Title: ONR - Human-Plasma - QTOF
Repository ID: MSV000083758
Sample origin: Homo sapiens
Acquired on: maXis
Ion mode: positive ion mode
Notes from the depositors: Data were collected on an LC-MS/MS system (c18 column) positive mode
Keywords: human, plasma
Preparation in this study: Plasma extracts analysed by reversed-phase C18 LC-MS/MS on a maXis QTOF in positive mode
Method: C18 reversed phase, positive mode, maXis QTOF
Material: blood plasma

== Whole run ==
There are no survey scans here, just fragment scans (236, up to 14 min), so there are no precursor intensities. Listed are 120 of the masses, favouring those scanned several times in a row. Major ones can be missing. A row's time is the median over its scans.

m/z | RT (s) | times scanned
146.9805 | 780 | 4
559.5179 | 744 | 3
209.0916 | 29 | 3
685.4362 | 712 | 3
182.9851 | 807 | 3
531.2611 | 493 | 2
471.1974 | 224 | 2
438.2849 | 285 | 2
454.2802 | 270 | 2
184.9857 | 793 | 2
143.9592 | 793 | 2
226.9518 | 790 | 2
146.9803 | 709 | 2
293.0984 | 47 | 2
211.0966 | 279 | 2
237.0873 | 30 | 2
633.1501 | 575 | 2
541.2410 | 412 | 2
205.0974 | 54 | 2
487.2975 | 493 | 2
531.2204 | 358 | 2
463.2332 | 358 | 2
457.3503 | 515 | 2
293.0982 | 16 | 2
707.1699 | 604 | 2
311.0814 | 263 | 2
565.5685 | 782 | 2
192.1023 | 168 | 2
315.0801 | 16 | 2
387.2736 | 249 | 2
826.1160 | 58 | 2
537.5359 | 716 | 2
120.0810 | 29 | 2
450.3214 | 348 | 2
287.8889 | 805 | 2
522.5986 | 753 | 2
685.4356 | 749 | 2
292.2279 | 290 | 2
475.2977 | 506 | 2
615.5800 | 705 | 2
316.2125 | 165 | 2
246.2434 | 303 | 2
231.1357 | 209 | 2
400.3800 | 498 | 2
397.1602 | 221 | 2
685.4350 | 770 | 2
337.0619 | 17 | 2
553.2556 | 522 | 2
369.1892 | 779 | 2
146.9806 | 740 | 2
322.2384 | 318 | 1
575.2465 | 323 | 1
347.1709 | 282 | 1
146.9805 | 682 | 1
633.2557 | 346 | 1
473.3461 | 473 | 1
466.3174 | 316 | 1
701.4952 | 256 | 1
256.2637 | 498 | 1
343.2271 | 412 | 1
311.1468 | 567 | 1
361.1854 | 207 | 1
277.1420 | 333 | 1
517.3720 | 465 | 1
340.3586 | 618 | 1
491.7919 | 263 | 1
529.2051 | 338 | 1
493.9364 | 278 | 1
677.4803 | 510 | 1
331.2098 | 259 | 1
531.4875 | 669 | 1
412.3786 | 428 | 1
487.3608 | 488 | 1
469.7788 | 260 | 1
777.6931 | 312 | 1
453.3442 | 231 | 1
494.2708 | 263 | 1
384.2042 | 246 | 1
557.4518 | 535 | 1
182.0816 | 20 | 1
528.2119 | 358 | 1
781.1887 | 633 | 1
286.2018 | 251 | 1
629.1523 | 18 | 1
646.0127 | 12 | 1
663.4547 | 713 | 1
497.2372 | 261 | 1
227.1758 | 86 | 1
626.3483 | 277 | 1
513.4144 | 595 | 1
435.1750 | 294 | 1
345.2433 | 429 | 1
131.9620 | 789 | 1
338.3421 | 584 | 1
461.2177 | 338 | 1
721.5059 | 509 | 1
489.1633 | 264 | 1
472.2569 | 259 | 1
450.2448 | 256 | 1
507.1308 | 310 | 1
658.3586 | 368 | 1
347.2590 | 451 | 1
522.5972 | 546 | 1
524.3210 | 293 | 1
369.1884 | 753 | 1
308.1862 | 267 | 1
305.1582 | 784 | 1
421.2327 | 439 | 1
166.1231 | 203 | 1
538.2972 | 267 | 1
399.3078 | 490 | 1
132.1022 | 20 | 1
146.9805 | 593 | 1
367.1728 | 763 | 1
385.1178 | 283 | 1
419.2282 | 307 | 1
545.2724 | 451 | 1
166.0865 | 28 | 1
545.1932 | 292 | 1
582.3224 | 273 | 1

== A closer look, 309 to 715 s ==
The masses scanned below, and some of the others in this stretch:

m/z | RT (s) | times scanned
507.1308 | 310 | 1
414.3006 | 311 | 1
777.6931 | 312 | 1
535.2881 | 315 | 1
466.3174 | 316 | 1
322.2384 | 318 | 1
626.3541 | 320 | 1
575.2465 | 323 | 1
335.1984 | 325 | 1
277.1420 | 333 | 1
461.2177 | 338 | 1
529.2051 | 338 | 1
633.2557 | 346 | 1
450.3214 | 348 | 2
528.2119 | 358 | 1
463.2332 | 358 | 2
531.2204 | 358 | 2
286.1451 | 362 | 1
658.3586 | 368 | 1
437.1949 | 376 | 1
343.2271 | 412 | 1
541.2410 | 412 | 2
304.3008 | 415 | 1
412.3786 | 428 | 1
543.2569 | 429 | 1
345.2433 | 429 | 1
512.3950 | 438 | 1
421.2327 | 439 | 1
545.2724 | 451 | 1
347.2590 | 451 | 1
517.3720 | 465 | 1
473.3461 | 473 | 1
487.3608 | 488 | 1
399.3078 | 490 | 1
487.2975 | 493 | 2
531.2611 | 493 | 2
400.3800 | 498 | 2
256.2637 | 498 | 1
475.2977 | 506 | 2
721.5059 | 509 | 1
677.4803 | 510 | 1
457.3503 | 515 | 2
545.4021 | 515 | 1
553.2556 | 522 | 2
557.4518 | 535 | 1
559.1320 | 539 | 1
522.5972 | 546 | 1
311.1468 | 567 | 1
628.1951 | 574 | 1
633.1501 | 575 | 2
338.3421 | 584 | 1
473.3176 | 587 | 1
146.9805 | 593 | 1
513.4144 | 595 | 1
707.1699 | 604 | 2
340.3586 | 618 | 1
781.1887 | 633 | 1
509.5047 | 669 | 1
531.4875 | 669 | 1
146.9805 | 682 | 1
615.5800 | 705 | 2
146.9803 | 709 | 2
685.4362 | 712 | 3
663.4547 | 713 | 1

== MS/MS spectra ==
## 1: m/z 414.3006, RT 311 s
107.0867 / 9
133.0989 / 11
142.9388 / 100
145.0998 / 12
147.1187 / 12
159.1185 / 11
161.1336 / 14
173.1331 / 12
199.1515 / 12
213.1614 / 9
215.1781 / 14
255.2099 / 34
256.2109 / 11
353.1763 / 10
Ion formula probably C26H40NO3+. The call may need more than this one scan. Much of the strong signal is not assigned to this ion.

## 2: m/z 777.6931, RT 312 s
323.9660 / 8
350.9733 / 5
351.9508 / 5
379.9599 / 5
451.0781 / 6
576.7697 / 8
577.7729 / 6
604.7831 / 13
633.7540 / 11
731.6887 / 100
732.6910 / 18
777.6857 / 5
The ion is C47H94NaO6+. Class: Carboxylic acids and derivatives.
Peak formulas, by exact mass:
  731.6887 C46H92NaO4+ (CH2O2 lost)

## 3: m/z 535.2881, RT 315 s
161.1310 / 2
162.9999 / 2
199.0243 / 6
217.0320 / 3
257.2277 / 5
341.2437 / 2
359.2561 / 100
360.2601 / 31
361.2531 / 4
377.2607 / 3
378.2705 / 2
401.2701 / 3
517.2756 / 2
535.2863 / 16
Likely formula C27H44O9 ([M+Na]+, ion C27H44NaO9+). Class: Steroids and steroid derivatives.
Possible structures for C27H44O9 [M+Na]+ (probability):
  Pregnanetriol 3a-O-b-glucuronide, CC(O)C1(O)CCC2C3CCC4CC(OC5OC(C(=O)O)C(O)C(O)C5O)CCC4(C)C3CCC21C: 0.09
  CC(O)C1CCC2C3CC(O)C4CC(OC5OC(C(=O)O)C(O)C(O)C5O)CCC4(C)C3CCC12C: 0.04
  not listed: 0.87
Peak formulas, by exact mass:
  199.0243 C8H7O6+
  257.2277 C19H29+
  359.2561 C21H36NaO3+
  361.2531 C26H33O+
  535.2863 C27H44NaO9+ (precursor)

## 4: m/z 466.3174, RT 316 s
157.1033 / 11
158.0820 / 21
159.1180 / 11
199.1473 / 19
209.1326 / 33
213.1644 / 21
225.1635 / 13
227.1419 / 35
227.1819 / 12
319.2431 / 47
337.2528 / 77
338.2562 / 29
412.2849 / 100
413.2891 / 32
[M+H]+ of C26H43NO6, probably glycocholic acid, CC(CCC(=O)NCC(=O)O)C1CCC2C3C(O)CC4CC(O)CCC4(C)C3CC(O)C12C. Class: Steroids and steroid derivatives.
Possible structures for C26H43NO6 [M+H]+ (probability):
  glycocholic acid, CC(CCC(=O)NCC(=O)O)C1CCC2C3C(O)CC4CC(O)CCC4(C)C3CC(O)C12C: 0.88
  not listed: 0.12
Peak formulas, by exact mass:
  158.0820 C7H12NO3+ from *C(C)CCC(=O)NCC(=O)O
  159.1180 C12H15+
  209.1326 C16H17+
  213.1644 C16H21+
  225.1635 C17H21+
  319.2431 C24H31+
  337.2528 C24H33O+
  412.2849 C26H38NO3+ (3 H2O lost)

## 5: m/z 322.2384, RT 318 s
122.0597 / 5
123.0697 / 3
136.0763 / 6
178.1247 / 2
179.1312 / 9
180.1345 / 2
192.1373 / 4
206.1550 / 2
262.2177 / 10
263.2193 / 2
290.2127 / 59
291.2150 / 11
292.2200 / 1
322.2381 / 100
Tentatively methyl 12-(5-hydroxy-6-methyl-2-pyridinyl)dodecanoate, COC(=O)CCCCCCCCCCCc1ccc(O)c(C)n1 or a related isomer (C19H31NO3, [M+H]+).
Possible structures for C19H31NO3 [M+H]+ (probability):
  methyl 12-(5-hydroxy-6-methyl-2-pyridinyl)dodecanoate, COC(=O)CCCCCCCCCCCc1ccc(O)c(C)n1: 0.27
  not listed: 0.73
Peak formulas, by exact mass:
  122.0597 C7H8NO+
  136.0763 C8H10NO+
  179.1312 C11H17NO+•
  262.2177 C17H28NO+ (C2H4O2 lost)
  290.2127 C18H28NO2+ (CH4O lost)
  322.2381 C19H32NO3+ (precursor)

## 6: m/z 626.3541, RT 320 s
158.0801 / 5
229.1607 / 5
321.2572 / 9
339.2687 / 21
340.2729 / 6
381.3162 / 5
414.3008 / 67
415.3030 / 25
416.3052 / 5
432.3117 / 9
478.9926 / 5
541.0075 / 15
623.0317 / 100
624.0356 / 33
Likely formula C32H51NO11 ([M+H]+, ion C32H52NO11+). Much of the strong signal is not assigned to this ion.

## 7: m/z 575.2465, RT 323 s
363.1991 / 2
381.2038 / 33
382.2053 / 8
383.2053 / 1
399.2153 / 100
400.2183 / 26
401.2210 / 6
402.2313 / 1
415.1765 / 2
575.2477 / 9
Likely formula C28H40O11 ([M+Na]+, ion C28H40NaO11+).
Peak formulas, by exact mass:
  381.2038 C22H30NaO4+
  399.2153 C22H32NaO5+
  575.2477 C28H40NaO11+ (precursor)

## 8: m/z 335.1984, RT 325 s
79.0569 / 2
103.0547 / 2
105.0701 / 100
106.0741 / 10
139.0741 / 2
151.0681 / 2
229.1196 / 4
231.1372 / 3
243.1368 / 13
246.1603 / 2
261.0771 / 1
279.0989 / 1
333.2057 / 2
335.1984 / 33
Likely formula C19H22N6 ([M+H]+, ion C19H23N6+).
Possible structures for C19H22N6 [M+H]+ (probability):
  2-N,4-N-bis(2-phenylethyl)-1,3,5-triazine-2,4,6-triamine, Nc1nc(NCCc2ccccc2)nc(NCCc2ccccc2)n1: 0.05
  Cc1ccccc1CNc1nc(N)nc(NCc2ccccc2C)n1 (in silico): 0.05
  Cc1ccc(CNc2nc(N)nc(NCc3ccc(C)cc3)n2)cc1 (in silico): 0.03
  not listed: 0.87
Peak formulas, by exact mass:
  105.0701 C8H9+
  335.1984 C19H23N6+ (precursor)

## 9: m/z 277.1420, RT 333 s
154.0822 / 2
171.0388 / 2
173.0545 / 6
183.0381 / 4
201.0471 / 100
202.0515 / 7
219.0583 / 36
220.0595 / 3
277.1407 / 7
Ion formula probably C14H22NaO4+. This ion alone may not settle the call. Much of the strong signal is not assigned to this ion.

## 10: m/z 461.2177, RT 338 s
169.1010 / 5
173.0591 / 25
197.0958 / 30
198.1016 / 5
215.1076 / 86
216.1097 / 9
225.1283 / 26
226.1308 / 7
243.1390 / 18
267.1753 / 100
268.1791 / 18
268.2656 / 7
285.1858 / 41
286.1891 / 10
Likely formula C25H32O8 ([M+H]+, ion C25H33O8+).
Peak formulas, by exact mass:
  169.1010 C13H13+
  173.0591 C11H9O2+
  197.0958 C14H13O+
  215.1076 C14H15O2+
  225.1283 C16H17O+
  243.1390 C16H19O2+
  267.1753 C19H23O+
  285.1858 C19H25O2+

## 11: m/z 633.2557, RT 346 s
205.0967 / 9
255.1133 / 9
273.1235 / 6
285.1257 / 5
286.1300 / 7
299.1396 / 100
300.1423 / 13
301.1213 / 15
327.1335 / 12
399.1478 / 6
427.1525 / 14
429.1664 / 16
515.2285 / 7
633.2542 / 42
Ion formula probably C33H37N4O9+.
Peak formulas, by exact mass:
  205.0967 C11H13N2O2+
  255.1133 C15H15N2O2+
  273.1235 C15H17N2O3+
  299.1396 C17H19N2O3+
  301.1213 C19H15N3O+•
  327.1335 C18H19N2O4+
  427.1525 C25H21N3O4+•
  429.1664 C22H25N2O7+
  633.2542 C33H37N4O9+ (precursor)

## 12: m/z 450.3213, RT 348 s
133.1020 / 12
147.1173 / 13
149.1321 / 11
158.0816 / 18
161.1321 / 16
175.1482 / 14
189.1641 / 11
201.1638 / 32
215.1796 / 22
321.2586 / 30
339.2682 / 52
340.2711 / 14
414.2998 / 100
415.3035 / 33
Putatively Glycoursodeoxycholic acid (C26H43NO5, [M+H]+): C12C(O)CC3CC(O)CCC3(C)C1CCC1(C)C(C(C)CCC(=O)NCC(=O)O)CCC21 Alternative with the same formula: glycodeoxycholic acid (CC(CCC(=O)NCC(=O)O)C1CCC2C3CCC4CC(O)CCC4(C)C3CC(O)C12C). Class: Lipids and lipid-like molecules > Steroids and steroid derivatives.
Peak formulas, by exact mass:
  133.1020 C10H13+
  147.1173 C11H15+
  149.1321 C11H17+
  158.0816 C7H12NO3+
  161.1321 C12H17+
  175.1482 C13H19+
  189.1641 C14H21+
  201.1638 C15H21+
  215.1796 C16H23+
  321.2586 C24H33+
  339.2682 C24H35O+
  414.2998 C26H40NO3+ (2 H2O lost)

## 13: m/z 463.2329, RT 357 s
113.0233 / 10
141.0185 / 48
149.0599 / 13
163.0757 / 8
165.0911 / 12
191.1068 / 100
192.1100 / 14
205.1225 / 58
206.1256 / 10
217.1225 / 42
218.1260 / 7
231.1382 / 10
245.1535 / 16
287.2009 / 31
The ion is C25H35O8+.
Peak formulas, by exact mass:
  113.0233 C5H5O3+
  141.0185 C6H5O4+
  149.0599 C9H9O2+
  163.0757 C10H11O2+
  165.0911 C10H13O2+
  191.1068 C12H15O2+
  205.1225 C13H17O2+
  217.1225 C14H17O2+
  231.1382 C15H19O2+
  245.1535 C16H21O2+
  287.2009 C19H27O2+

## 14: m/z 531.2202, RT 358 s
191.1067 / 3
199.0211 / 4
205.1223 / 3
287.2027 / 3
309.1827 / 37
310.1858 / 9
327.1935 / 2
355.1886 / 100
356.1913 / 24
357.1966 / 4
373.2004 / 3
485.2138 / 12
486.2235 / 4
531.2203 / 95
Likely formula C26H36O10 ([M+Na]+, ion C26H36NaO10+).
Peak formulas, by exact mass:
  199.0211 C6H8NaO6+
  309.1827 C19H26NaO2+
  355.1886 C20H28NaO4+
  485.2138 C25H34NaO8+ (CH2O2 lost)
  531.2203 C26H36NaO10+ (precursor)

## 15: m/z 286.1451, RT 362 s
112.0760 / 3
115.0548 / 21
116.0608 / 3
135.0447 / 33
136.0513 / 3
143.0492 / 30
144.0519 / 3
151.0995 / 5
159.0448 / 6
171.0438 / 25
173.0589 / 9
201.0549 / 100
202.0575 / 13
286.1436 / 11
[M+H]+, C17H19NO3, O=C(C=CC=Cc1ccc2c(c1)OCO2)N1CCCCC1, Piperine [level 2]. Belongs to Alkaloids and derivatives.
Peak formulas, by exact mass:
  112.0760 C6H10NO+ from *C(=O)N1CCCCC1
  115.0548 C9H7+
  135.0447 C8H7O2+
  143.0492 C10H7O+
  159.0448 C10H7O2+
  171.0438 C11H7O2+
  201.0549 C12H9O3+ from *C(=O)C=CC=Cc1ccc2c(c1)OCO2
  286.1436 C17H20NO3+ (precursor)

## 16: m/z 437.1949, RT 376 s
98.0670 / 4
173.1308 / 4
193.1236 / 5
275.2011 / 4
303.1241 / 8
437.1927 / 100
Ion formula probably C24H30NaO6+. A better scan would help confirm this.
Possible structures for C24H30O6 [M+Na]+ (probability):
  Dimethyldibenzylidene sorbitol, Cc1ccc(C2OC3COC(c4ccc(C)c(C)c4)OC3C(C(O)CO)O2)cc1C: 0.16
  CCc1ccc(C2OC3COC(c4ccc(CC)cc4)OC3C(C(O)CO)O2)cc1: 0.04
  not listed: 0.80
Peak formulas, by exact mass:
  275.2011 C18H27O2+
  303.1241 C17H19O5+
  437.1927 C24H30NaO6+ (precursor)

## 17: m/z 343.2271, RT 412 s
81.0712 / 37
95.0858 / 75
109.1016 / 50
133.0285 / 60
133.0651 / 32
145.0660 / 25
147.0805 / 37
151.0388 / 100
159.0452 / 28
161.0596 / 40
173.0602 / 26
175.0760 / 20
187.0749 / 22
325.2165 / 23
Formula C22H30O3, ion [M+H]+. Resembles 2-Hydroxy-6-[(8Z,11Z)-8,11,14-pentadecatrien-1-yl]benzoic acid (C=CCC=CCC=CCCCCCCCc1cccc(O)c1C(=O)O) but not peak for peak; possibly an isomer. Branching and double-bond position are not determined by this spectrum. Compound class: Benzenoids / Benzene and substituted derivatives.
Peak formulas, by exact mass:
  95.0858 C7H11+
  109.1016 C8H13+
  133.0285 C8H5O2+
  133.0651 C9H9O+
  147.0805 C10H11O+
  151.0388 C8H7O3+
  159.0452 C10H7O2+
  161.0596 C10H9O2+
  173.0602 C11H9O2+
  175.0760 C11H11O2+
  187.0749 C12H11O2+
  325.2165 C22H29O2+ (H2O lost)

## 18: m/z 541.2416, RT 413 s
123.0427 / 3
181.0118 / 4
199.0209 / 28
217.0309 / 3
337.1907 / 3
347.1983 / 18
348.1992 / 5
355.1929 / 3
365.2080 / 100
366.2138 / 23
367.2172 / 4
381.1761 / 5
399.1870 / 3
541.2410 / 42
Likely formula C28H38O9 ([M+Na]+, ion C28H38NaO9+).
Peak formulas, by exact mass:
  181.0118 C6H6NaO5+
  199.0209 C6H8NaO6+
  347.1983 C22H28NaO2+
  365.2080 C22H30NaO3+
  541.2410 C28H38NaO9+ (precursor)

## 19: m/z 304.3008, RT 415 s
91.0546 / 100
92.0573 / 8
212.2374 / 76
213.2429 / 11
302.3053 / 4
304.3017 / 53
[M]+ of C21H38N: Benzododecinium, CCCCCCCCCCCC[N+](C)(C)Cc1ccccc1, or an isomer much like it. Class: Benzene and substituted derivatives.
Peak formulas, by exact mass:
  91.0546 C7H7+
  212.2374 C14H30N+ (C7H8 lost)
  304.3017 C21H38N+ (precursor)

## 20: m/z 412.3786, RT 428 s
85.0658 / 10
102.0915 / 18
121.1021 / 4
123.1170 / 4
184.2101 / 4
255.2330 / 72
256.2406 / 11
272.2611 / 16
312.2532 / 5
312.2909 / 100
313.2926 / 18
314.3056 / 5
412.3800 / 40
Likely formula C25H49NO3 ([M+H]+, ion C25H50NO3+). Class: Fatty Acyls.
Possible structures for C25H49NO3 [M+H]+ (probability):
  CCCCCCCCCCCCCC(=O)OCCN1C(C)(C)CC(O)CC1(C)C (in silico): 0.18
  not listed: 0.82
Peak formulas, by exact mass:
  85.0658 C5H9O+
  102.0915 C5H12NO+
  123.1170 C9H15+
  255.2330 C16H31O2+
  312.2532 C18H34NO3+
  312.2909 C19H38NO2+
  314.3056 C19H40NO2+ (C6H10O lost)
  412.3800 C25H50NO3+ (precursor)

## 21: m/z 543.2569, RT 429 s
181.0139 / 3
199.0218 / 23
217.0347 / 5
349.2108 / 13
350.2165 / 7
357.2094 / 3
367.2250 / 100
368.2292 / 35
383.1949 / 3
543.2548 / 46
Tentatively CC(=O)C1(OC2OC(C(=O)O)C(O)C(O)C2O)CCC2C3CC(C)C4=CC(=O)CCC4(C)C3CCC21C or a related isomer (C28H40O9, [M+Na]+).
Possible structures for C28H40O9 [M+Na]+ (probability):
  CC(=O)C1(OC2OC(C(=O)O)C(O)C(O)C2O)CCC2C3CC(C)C4=CC(=O)CCC4(C)C3CCC21C: 0.41
  CC(=O)C1C(OC2OC(C(=O)O)C(O)C(O)C2O)CC2C3CC(C)C4=CC(=O)CCC4(C)C3CCC21C: 0.14
  not listed: 0.45
Peak formulas, by exact mass:
  199.0218 C6H8NaO6+
  217.0347 C8H9O7+
  367.2250 C22H32NaO3+
  543.2548 C28H40NaO9+ (precursor)

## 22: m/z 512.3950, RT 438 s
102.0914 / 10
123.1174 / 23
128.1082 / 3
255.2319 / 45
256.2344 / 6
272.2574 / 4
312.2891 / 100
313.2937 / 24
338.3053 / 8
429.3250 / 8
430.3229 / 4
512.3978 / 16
Likely formula C29H53NO6 ([M+H]+, ion C29H54NO6+).
Possible structures for C29H53NO6 [M+H]+ (probability):
  CCCCCCCCCCCCCC(=O)OCCN1C(C)(C)CC(OC(=O)CCC(=O)O)CC1(C)C (in silico): 0.17
  not listed: 0.83
Peak formulas, by exact mass:
  102.0914 C5H12NO+
  123.1174 C9H15+
  255.2319 C16H31O2+
  312.2891 C19H38NO2+
  338.3053 C21H40NO2+
  512.3978 C29H54NO6+ (precursor)

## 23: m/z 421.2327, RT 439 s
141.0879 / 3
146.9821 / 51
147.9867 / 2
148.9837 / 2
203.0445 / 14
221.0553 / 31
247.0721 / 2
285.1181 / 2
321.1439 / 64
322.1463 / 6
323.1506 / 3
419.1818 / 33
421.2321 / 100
Likely formula C18H39O7P ([M+Na]+, ion C18H39NaO7P+). Class: Organic phosphoric acids and derivatives.
Possible structures for C18H39O7P [M+Na]+ (probability):
  Tri(butoxyethyl)phosphate, CCCCOCCOP(=O)(OCCOCCCC)OCCOCCCC: 0.17
  not listed: 0.83
Peak formulas, by exact mass:
  141.0879 C6H14NaO2+
  146.9821 C2H5NaO4P+
  203.0445 C6H13NaO4P+
  221.0553 C6H15NaO5P+
  321.1439 C12H27NaO6P+
  421.2321 C18H39NaO7P+ (precursor)

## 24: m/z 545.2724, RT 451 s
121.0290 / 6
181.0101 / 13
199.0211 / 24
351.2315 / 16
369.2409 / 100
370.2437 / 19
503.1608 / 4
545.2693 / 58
Neutral losses: C6H8O6 to 369.2409.

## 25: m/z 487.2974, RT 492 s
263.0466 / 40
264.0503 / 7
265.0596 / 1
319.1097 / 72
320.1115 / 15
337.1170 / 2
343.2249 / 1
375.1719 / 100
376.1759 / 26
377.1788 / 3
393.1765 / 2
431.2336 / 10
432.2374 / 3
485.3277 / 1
[M+H]+ of C29H43O4P; best candidate, uncertain: CC(C)(C)c1cc2c(c(C(C)(C)C)c1)OP(=O)(O)Oc1c(cc(C(C)(C)C)cc1C(C)(C)C)C2. Class: Organic phosphoric acids and derivatives.
Possible structures for C29H43O4P [M+H]+ (probability):
  CC(C)(C)c1cc2c(c(C(C)(C)C)c1)OP(=O)(O)Oc1c(cc(C(C)(C)C)cc1C(C)(C)C)C2: 0.53
  CC(C)(C)c1ccc2c(C(C)(C)C)c1Cc1c(C(C)(C)C)ccc(c1C(C)(C)C)OP(=O)(O)O2: 0.04
  COP1(=O)Oc2c(cc(C(C)(C)C)cc2C(C)(C)C)-c2cc(C(C)(C)C)cc(C(C)(C)C)c2O1: 0.04
  CC(C)(C)c1cc2c(c(C(C)(C)C)c1)Cc1c(cc(C(C)(C)C)cc1C(C)(C)C)OP(=O)(O)O2: 0.04
  not listed: 0.35
Peak formulas, by exact mass:
  263.0466 C13H12O4P+
  319.1097 C17H20O4P+
  375.1719 C21H28O4P+

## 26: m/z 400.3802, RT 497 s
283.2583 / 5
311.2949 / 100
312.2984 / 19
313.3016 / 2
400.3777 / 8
Tentatively 2-hydroxyethyl-dimethyl-(2-octadecanoyloxyethyl)azanium, CCCCCCCCCCCCCCCCCC(=O)OCC[N+](C)(C)CCO or a related isomer (C24H50NO3, [M]+).
Peak formulas, by exact mass:
  311.2949 C20H39O2+ (C4H11NO lost)
  400.3777 C24H50NO3+ (precursor)

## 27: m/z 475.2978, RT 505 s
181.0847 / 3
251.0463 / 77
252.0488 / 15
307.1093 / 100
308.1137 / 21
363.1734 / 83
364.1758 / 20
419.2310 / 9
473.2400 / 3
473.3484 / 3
Likely formula C28H43O4P ([M+H]+, ion C28H44O4P+). Class: Organic phosphoric acids and derivatives.
Peak formulas, by exact mass:
  251.0463 C12H12O4P+
  307.1093 C16H20O4P+
  363.1734 C20H28O4P+

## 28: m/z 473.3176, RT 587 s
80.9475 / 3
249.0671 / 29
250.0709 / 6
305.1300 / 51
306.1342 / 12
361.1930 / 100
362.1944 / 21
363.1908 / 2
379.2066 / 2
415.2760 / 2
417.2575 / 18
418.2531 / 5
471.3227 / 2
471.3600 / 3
Likely formula C29H45O3P ([M+H]+, ion C29H46O3P+). Class: Benzene and substituted derivatives.
Possible structures for C29H45O3P [M+H]+ (probability):
  CC(C)(C)c1ccc(OP(C)(=O)Oc2ccc(C(C)(C)C)cc2C(C)(C)C)c(C(C)(C)C)c1: 0.25
  bis(2,4-ditert-butylphenyl) methyl phosphite, COP(Oc1ccc(C(C)(C)C)cc1C(C)(C)C)Oc1ccc(C(C)(C)C)cc1C(C)(C)C: 0.14
  Cc1cc(C(C)(C)C)c(OP(O)Oc2ccc(C(C)(C)C)cc2C(C)(C)C)c(C(C)(C)C)c1: 0.11
  not listed: 0.50
Peak formulas, by exact mass:
  249.0671 C13H14O3P+
  305.1300 C17H22O3P+
  361.1930 C21H30O3P+

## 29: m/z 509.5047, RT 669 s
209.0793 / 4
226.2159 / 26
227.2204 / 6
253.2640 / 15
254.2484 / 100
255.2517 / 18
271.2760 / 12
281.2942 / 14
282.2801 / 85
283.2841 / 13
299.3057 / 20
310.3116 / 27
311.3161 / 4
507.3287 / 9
Likely formula C32H64N2O2 ([M+H]+, ion C32H65N2O2+). Class: Fatty Acyls.
Possible structures for C32H64N2O2 [M+H]+ (probability):
  N-[2-(tetradecanoylamino)ethyl]hexadecanamide, CCCCCCCCCCCCCCCC(=O)NCCNC(=O)CCCCCCCCCCCCC: 0.50
  not listed: 0.50
Peak formulas, by exact mass:
  226.2159 C14H28NO+
  253.2640 C16H33N2+
  254.2484 C16H32NO+
  282.2801 C18H36NO+
  299.3057 C18H39N2O+
  310.3116 C20H40NO+

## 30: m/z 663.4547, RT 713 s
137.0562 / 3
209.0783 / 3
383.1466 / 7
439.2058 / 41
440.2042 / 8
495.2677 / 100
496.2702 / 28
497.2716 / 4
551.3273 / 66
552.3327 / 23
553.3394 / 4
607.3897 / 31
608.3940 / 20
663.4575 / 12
C42H63O4P, seen as [M+H]+. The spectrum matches Tris(2,4-di-tert-butylphenyl)phosphate, CC(C)(C)c1ccc(OP(=O)(Oc2ccc(C(C)(C)C)cc2C(C)(C)C)Oc2ccc(C(C)(C)C)cc2C(C)(C)C)c(C(C)(C)C)c1 (MSI level 2). Belongs to Organic acids and derivatives / Organic phosphoric acids and derivatives.
Peak formulas, by exact mass:
  495.2677 C30H40O4P+
  663.4575 C42H64O4P+ (precursor)

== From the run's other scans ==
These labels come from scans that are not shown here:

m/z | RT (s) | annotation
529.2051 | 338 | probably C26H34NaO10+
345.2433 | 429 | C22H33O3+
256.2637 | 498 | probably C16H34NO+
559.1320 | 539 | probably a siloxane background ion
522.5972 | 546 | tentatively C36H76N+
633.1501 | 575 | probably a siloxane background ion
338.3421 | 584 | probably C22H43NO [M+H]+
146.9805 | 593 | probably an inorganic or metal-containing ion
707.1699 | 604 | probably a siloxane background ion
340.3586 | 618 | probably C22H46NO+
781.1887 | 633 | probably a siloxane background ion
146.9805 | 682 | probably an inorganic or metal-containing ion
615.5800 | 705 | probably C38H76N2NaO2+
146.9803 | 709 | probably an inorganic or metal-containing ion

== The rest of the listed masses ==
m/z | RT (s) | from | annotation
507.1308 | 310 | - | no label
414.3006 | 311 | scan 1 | tentatively C26H40NO3+ (the spectrum may be mixed)
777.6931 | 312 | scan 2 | C47H94NaO6+
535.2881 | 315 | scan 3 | probably C27H44O9 [M+Na]+
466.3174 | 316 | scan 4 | likely glycocholic acid, C26H43NO6 [M+H]+
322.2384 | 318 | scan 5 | tentatively methyl 12-(5-hydroxy-6-methyl-2-pyridinyl)dodecanoate or an isomer, C19H31NO3 [M+H]+
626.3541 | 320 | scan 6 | probably C32H51NO11 [M+H]+ (the spectrum may be mixed)
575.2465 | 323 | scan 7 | probably C28H40O11 [M+Na]+
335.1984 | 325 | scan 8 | probably C19H22N6 [M+H]+
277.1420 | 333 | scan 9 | tentatively C14H22NaO4+ (the spectrum may be mixed)
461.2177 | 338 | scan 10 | probably C25H32O8 [M+H]+
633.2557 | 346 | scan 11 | tentatively C33H37N4O9+
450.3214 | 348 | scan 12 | putatively Glycoursodeoxycholic acid or an isomer, C26H43NO5 [M+H]+
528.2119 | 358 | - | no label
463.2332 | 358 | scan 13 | C25H35O8+
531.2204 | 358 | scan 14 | probably C26H36O10 [M+Na]+
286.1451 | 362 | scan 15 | putatively Piperine, C17H19NO3 [M+H]+
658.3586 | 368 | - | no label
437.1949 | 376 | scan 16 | tentatively C24H30NaO6+
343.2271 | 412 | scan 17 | tentatively 2-Hydroxy-6-[(8Z,11Z)-8,11,14-pentadecatrien-1-yl]benzoic acid or an isomer, C22H30O3 [M+H]+
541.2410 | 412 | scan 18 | probably C28H38O9 [M+Na]+
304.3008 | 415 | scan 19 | Benzododecinium or an isomer, C21H38N [M]+, usually a lab contaminant
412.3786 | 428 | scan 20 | probably C25H49NO3 [M+H]+
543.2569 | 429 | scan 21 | tentatively CC(=O)C1(OC2OC(C(=O)O)C(O)C(O)C2O)CCC2C3CC(C)C4=CC(=O)CCC4(C)C3CCC21C or an isomer, C28H40O9 [M+Na]+
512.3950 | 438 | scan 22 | probably C29H53NO6 [M+H]+
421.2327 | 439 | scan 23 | probably C18H39O7P [M+Na]+
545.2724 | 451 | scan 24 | no label
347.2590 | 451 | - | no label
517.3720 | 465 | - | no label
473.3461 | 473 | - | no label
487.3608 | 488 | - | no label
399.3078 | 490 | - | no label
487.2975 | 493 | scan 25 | tentatively CC(C)(C)c1cc2c(c(C(C)(C)C)c1)OP(=O)(O)Oc1c(cc(C(C)(C)C)cc1C(C)(C)C)C2, C29H43O4P [M+H]+, usually a lab contaminant
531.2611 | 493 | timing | probably [M+2Na-H]+ of the molecule that gives 487.2975 (C29H43O4P), usually a lab contaminant
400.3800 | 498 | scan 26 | tentatively 2-hydroxyethyl-dimethyl-(2-octadecanoyloxyethyl)azanium or an isomer, C24H50NO3 [M]+, usually a lab contaminant
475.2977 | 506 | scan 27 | probably C28H43O4P [M+H]+
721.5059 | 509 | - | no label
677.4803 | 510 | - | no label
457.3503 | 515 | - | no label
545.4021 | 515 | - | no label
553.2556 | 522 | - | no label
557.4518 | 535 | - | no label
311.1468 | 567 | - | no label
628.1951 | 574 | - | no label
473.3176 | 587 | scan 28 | probably C29H45O3P [M+H]+
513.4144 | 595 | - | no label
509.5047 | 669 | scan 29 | probably C32H64N2O2 [M+H]+
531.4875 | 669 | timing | probably [M+Na]+ of the molecule that gives 509.5047 (C32H64N2O2)
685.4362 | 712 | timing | probably [M+Na]+ of the molecule that gives 663.4547 (putatively Tris(2,4-di-tert-butylphenyl)phosphate), usually a lab contaminant
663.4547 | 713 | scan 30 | putatively Tris(2,4-di-tert-butylphenyl)phosphate, C42H63O4P [M+H]+, usually a lab contaminant

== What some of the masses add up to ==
- At 493 s, 2 masses probably come from one molecule, tentatively CC(C)(C)c1cc2c(c(C(C)(C)C)c1)OP(=O)(O)Oc1c(cc(C(C)(C)C)cc1C(C)(C)C)C2 (C29H43O4P), usually a lab contaminant: 487.2975 [M+H]+ and 531.2611 [M+2Na-H]+.
- At 669 s, 2 masses probably come from one molecule, C32H64N2O2: 509.5047 [M+H]+ and 531.4875 [M+Na]+.
- At 713 s, 2 masses probably come from one molecule, putatively Tris(2,4-di-tert-butylphenyl)phosphate (C42H63O4P), usually a lab contaminant: 663.4547 [M+H]+ and 685.4362 [M+Na]+.